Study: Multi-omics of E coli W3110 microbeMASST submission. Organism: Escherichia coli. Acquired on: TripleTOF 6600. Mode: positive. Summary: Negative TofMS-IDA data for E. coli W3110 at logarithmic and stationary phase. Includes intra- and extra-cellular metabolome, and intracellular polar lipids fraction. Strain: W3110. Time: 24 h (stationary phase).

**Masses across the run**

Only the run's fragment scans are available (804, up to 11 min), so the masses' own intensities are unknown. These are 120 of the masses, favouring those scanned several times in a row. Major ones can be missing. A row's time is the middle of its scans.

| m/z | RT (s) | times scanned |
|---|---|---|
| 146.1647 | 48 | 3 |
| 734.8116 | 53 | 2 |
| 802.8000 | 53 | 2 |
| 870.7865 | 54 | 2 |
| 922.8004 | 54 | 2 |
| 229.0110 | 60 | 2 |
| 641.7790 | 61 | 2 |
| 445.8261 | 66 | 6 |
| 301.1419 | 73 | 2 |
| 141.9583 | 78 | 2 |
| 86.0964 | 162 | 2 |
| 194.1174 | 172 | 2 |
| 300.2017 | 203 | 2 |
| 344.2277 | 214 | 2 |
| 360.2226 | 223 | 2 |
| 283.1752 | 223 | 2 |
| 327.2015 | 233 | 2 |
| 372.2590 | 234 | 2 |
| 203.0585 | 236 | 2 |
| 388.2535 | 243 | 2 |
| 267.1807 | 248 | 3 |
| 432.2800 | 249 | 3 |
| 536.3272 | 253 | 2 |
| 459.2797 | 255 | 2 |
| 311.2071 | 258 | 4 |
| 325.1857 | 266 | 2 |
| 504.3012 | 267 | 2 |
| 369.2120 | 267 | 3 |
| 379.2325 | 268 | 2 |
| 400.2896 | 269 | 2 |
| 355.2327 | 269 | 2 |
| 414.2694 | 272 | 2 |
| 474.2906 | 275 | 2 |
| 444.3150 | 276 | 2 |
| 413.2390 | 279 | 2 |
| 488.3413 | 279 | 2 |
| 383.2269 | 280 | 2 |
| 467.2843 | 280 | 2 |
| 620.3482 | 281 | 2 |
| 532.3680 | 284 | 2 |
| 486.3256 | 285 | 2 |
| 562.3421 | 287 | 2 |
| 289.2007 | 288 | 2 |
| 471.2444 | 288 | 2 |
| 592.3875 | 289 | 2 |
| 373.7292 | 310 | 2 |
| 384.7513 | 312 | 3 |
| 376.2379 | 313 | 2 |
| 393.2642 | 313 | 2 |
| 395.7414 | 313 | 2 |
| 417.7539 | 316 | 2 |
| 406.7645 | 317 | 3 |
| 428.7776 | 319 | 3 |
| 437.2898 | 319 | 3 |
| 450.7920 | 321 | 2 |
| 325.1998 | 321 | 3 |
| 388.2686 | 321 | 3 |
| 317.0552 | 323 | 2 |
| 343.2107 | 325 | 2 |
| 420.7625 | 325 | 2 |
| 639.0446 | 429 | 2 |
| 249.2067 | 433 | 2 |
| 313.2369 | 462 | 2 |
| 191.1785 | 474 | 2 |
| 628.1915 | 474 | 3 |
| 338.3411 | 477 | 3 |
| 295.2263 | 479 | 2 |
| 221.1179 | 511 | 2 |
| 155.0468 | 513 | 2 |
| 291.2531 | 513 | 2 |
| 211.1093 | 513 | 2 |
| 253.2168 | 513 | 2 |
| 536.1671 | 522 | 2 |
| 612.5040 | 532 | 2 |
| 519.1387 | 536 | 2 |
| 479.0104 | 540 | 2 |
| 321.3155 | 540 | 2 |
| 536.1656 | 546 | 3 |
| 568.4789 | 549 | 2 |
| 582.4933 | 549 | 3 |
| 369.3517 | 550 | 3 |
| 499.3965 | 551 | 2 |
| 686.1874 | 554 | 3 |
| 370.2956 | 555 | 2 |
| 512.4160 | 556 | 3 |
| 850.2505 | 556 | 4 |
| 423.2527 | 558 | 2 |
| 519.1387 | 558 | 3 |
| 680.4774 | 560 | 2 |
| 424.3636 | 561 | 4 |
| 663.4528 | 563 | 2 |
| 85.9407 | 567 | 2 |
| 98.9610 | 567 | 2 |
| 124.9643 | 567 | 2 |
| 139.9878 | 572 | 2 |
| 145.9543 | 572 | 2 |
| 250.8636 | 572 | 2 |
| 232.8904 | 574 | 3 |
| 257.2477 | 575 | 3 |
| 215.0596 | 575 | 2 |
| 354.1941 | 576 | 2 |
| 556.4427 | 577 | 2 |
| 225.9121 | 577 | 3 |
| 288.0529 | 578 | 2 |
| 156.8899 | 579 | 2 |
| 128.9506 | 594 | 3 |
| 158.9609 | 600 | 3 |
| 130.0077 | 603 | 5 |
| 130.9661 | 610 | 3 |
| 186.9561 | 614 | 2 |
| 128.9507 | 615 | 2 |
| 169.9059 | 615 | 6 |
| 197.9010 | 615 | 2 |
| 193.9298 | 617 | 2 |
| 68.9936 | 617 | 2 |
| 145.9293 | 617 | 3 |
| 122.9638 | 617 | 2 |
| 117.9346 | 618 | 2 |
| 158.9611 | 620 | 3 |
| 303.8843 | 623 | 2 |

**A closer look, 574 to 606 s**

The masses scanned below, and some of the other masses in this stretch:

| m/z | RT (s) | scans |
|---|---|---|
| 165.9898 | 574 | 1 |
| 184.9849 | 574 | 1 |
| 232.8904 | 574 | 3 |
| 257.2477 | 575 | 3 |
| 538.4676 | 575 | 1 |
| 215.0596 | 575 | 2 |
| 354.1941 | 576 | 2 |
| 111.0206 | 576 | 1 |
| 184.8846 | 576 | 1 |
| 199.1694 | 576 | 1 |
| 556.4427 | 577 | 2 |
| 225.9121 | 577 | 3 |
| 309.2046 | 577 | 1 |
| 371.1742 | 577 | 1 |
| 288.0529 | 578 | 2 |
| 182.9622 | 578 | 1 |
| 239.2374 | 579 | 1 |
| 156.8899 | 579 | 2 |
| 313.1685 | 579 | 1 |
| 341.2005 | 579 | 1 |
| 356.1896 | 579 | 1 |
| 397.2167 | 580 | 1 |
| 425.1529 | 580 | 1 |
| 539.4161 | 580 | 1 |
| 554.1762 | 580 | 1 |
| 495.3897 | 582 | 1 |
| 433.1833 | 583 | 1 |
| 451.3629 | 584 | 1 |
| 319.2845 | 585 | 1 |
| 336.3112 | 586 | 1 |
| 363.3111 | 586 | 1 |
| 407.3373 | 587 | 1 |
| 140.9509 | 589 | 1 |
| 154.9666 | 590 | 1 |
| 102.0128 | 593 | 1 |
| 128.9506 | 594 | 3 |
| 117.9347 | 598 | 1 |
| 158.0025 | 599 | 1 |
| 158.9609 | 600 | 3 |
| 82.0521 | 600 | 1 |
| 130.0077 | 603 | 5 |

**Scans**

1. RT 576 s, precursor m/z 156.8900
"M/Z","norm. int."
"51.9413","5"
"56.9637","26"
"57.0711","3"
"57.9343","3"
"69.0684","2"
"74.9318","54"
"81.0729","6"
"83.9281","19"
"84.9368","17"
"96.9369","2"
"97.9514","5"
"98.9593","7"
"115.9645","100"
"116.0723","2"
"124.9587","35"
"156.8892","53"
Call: Reads as inorganic or metal-containing ion. This scan alone may not settle the call. (p = 0.78)

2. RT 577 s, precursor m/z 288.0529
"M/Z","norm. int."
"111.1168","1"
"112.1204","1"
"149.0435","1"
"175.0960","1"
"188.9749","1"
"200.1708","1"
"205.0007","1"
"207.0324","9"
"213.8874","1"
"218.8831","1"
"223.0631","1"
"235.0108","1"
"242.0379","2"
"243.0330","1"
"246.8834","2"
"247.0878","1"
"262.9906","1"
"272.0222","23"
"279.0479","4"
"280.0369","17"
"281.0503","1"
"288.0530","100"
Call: Ion formula probably C14H11ClN3O2+. (p = 0.51).
Peaks:
  288.0530 precursor
  272.0222 C13H7ClN3O2+ loss of CH4
  207.0324 C10H8ClN2O+ loss of C4H3NO

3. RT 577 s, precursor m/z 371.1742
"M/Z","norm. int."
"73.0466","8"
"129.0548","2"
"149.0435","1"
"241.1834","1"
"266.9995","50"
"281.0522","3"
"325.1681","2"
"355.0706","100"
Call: Reads as siloxane background ion. (p = 0.95)

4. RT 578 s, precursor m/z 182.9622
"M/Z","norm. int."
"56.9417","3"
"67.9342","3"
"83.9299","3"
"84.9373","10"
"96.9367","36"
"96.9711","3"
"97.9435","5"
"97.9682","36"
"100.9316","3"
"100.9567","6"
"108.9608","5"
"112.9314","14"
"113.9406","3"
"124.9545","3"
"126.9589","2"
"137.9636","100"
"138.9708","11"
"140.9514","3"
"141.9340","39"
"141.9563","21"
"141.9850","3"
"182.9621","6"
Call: Reads as inorganic or metal-containing ion. (p = 0.80)

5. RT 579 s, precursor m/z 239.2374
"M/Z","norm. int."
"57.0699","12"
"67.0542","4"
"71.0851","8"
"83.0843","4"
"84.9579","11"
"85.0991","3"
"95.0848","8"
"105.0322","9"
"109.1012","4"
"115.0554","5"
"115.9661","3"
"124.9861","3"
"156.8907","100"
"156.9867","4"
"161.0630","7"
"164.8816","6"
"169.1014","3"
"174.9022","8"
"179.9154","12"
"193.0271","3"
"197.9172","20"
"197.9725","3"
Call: Ion formula probably C16H31O+. This ion alone may not settle the call. Some main peaks are unassigned, so the spectrum may be mixed.

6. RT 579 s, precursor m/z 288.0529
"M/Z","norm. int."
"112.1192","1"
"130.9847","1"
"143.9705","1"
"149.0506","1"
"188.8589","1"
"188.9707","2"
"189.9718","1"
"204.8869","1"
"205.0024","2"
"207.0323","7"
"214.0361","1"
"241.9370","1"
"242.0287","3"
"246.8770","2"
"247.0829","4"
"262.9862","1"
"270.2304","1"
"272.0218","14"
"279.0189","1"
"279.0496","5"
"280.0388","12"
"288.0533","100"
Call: Ion formula probably C14H11ClN3O2+.

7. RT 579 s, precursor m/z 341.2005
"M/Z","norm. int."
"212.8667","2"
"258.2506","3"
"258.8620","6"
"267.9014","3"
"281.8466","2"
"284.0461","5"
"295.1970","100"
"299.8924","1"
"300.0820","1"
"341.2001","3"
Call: Tentative formulas, best first: C16H29N4O2S+ 0.09.

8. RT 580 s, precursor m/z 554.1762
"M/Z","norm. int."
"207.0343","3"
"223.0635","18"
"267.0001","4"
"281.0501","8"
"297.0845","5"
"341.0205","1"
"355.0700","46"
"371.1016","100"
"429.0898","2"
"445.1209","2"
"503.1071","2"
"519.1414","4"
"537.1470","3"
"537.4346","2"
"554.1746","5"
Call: Reads as siloxane background ion. (p = 0.95)

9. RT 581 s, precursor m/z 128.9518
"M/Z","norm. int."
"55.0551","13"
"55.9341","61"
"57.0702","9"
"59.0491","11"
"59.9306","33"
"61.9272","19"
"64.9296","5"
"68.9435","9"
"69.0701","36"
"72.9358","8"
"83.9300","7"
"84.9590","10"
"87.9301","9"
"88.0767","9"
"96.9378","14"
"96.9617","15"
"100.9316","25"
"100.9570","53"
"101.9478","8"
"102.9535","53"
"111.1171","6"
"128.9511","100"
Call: Mass differences fit CO to 100.9570, CH3NO to 83.9300.

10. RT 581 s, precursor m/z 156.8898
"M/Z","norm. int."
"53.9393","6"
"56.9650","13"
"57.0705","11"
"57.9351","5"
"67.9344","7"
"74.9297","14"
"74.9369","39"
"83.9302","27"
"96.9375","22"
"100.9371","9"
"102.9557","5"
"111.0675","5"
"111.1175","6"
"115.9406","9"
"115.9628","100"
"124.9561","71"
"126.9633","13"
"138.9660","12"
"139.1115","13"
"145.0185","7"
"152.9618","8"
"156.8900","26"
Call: Reads as inorganic or metal-containing ion. (p = 0.80)

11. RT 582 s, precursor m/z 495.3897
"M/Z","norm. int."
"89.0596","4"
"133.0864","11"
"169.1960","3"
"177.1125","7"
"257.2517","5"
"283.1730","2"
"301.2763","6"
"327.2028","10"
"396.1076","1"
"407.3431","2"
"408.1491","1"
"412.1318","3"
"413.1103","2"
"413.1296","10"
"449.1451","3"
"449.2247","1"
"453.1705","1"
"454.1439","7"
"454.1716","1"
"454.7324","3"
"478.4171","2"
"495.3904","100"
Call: Ion C26H55O8+, likely [M+H]+ of C26H54O8; structure open.

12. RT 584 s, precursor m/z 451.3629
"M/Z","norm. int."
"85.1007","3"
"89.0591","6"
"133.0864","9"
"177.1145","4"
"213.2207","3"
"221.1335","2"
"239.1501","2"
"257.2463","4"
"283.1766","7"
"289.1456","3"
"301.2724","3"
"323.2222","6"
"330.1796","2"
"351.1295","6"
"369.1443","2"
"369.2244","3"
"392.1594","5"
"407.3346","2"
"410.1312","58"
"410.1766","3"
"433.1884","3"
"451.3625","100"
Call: Ion formula C24H51O7+; adduct and structure open.

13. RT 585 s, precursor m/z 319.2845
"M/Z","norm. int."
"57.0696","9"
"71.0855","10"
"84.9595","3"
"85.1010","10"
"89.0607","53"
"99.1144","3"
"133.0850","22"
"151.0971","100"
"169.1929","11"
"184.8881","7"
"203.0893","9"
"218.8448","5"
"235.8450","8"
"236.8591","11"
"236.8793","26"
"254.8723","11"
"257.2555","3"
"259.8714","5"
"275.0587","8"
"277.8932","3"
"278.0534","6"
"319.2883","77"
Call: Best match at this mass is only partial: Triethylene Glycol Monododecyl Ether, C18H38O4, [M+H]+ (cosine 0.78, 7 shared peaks). Tentative formulas, best first: C18H39O4+ 0.50. Low-mass fragments fit 89.0607 C4H9O2+, 85.1010 C6H13+, 71.0855 C5H11+, 57.0696 C4H9+.

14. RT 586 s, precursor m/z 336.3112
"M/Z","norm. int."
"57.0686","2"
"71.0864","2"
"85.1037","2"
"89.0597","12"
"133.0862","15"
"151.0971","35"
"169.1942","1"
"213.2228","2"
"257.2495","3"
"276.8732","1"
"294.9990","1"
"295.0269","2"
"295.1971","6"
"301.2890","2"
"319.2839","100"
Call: [M+NH4]+ of C18H38O4; a weak lead is Triethylene Glycol Monododecyl Ether, CCCCCCCCCCCCOCCOCCOCCO or something close to it. (p = 0.65). Likely class: Organooxygen compounds.
Peaks:
  319.2839 C18H39O4+ loss of NH3
  151.0971 C6H15O4+

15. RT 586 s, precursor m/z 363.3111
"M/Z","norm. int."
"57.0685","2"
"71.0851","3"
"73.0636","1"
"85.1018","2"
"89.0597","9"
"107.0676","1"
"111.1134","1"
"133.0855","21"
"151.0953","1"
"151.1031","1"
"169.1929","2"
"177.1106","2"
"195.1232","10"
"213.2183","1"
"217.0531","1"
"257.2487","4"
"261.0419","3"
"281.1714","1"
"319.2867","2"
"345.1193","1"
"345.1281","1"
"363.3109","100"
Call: Ion C20H43O5+, likely [M+H]+ of C20H42O5; structure open. (p = 0.93). Likely class: Organooxygen compounds.
Peaks:
  363.3109 precursor
  257.2487 C16H33O2+
  195.1232 C8H19O5+
  151.0953 C6H15O4+
  85.1018 C6H13+
  73.0636 C4H9O+
  71.0851 C5H11+

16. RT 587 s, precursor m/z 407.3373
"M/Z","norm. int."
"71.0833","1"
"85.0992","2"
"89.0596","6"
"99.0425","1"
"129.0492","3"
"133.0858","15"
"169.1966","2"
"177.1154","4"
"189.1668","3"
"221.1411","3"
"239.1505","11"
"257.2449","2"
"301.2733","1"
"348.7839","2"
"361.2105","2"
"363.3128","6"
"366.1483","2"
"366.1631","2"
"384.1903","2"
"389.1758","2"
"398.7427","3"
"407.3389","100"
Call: Likely Laureth-5, CCCCCCCCCCCCOCCOCCOCCOCCOCCO or a close isomer (C22H46O6, [M+H]+).

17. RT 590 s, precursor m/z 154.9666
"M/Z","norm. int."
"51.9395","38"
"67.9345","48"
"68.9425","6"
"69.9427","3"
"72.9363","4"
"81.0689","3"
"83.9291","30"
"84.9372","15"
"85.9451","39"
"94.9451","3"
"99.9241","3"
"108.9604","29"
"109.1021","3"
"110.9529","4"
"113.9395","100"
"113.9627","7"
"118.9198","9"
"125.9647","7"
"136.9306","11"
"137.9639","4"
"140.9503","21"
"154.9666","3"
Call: Reads as inorganic or metal-containing ion. (p = 0.80)

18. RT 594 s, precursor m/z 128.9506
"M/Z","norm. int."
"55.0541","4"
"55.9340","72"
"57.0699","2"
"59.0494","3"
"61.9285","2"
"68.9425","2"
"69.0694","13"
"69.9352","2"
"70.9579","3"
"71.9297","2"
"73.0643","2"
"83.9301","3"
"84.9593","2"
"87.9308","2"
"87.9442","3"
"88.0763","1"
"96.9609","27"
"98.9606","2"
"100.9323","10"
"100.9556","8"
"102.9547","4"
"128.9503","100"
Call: Ion formula probably C2H3Cl2O2+.

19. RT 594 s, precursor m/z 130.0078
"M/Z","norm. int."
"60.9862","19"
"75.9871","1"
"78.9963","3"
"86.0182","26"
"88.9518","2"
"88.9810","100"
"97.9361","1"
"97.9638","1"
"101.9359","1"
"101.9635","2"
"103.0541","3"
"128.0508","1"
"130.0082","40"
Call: Reads as inorganic or metal-containing ion. (p = 0.80)

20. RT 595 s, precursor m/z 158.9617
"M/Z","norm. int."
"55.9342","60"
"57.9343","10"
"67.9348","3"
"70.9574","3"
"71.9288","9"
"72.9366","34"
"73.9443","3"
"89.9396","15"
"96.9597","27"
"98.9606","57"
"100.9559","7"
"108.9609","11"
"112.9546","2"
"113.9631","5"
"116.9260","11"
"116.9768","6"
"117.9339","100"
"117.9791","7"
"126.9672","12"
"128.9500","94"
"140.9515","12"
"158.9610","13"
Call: Mass differences fit H2O to 140.9515, CH2O to 128.9500.

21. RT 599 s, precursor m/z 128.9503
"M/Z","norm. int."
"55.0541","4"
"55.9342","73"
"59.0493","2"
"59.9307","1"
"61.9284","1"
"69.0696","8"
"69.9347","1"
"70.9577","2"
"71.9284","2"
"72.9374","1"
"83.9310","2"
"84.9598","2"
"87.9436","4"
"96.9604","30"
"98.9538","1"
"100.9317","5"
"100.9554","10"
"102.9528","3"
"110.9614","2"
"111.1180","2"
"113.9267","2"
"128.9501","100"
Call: Ion formula probably C2H3Cl2O2+.

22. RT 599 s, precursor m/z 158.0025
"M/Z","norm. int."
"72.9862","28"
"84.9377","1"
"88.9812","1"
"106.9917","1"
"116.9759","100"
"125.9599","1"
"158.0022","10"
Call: Reads as inorganic or metal-containing ion. (p = 0.80)

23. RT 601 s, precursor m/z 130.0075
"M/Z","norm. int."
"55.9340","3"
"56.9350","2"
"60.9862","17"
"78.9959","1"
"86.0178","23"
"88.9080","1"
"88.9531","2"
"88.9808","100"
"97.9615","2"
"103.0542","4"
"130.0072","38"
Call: Reads as inorganic or metal-containing ion. (p = 0.80)

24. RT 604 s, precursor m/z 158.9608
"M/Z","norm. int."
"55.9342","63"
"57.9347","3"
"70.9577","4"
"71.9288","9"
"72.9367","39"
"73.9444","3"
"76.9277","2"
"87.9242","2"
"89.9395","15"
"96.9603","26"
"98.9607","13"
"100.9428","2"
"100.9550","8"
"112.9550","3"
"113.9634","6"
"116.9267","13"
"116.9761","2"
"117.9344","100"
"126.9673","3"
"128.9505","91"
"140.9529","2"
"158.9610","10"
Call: Reads as inorganic or metal-containing ion. (p = 0.80)

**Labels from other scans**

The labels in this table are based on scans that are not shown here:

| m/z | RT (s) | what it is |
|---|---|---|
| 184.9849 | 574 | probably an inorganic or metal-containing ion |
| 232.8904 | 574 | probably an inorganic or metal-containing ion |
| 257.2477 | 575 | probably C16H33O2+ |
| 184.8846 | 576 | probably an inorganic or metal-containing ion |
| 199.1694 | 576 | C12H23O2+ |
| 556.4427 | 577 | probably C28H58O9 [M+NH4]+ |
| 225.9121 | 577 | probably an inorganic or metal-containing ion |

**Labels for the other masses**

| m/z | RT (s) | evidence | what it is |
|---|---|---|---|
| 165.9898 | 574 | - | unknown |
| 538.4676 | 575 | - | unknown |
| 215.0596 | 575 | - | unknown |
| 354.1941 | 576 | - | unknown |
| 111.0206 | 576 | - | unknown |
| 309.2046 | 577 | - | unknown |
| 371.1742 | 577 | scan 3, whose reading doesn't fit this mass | unknown |
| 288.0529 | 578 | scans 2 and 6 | tentatively C14H11ClN3O2+ |
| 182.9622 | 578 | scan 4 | probably an inorganic or metal-containing ion |
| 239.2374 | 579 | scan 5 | tentatively C16H31O+ (the spectrum may be mixed) |
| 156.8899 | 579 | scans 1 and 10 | probably an inorganic or metal-containing ion |
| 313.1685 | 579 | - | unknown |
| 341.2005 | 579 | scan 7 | unknown |
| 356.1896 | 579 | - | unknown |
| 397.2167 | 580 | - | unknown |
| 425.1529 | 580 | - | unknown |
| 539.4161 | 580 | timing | probably [M+H]+ of the molecule that gives 556.4427 (C28H58O9) |
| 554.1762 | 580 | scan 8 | probably a siloxane background ion |
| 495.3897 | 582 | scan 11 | probably C26H54O8 [M+H]+, in a PEG-type series, so probably a contaminant |
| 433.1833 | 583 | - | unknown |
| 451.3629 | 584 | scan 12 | probably C24H51O7+, in a PEG-type series, so probably a contaminant |
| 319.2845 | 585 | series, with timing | probably [M+H]+ of the molecule that gives 336.3112 (tentatively Triethylene Glycol Monododecyl Ether or an isomer), usually a lab contaminant |
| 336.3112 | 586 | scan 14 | tentatively Triethylene Glycol Monododecyl Ether or an isomer, C18H38O4 [M+NH4]+, usually a lab contaminant |
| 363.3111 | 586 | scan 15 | probably C20H42O5 [M+H]+, in a PEG-type series, so probably a contaminant |
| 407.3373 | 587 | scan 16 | likely Laureth-5 or an isomer, C22H46O6 [M+H]+, usually a lab contaminant |
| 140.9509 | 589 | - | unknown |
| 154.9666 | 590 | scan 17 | probably an inorganic or metal-containing ion |
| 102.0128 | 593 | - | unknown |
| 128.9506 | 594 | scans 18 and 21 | tentatively C2H3Cl2O2+ |
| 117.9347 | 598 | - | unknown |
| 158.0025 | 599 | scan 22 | probably an inorganic or metal-containing ion |
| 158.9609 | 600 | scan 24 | probably an inorganic or metal-containing ion |
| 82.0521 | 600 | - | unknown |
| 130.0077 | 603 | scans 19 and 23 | probably an inorganic or metal-containing ion |

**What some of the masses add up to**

- At 577 s, 2 masses probably come from one molecule, C28H58O9: 556.4427 [M+NH4]+ and 539.4161 [M+H]+.
- At 586 s, 2 masses probably come from one molecule, tentatively Triethylene Glycol Monododecyl Ether or an isomer (C18H38O4), usually a lab contaminant: 336.3112 [M+NH4]+ and 319.2845 [M+H]+.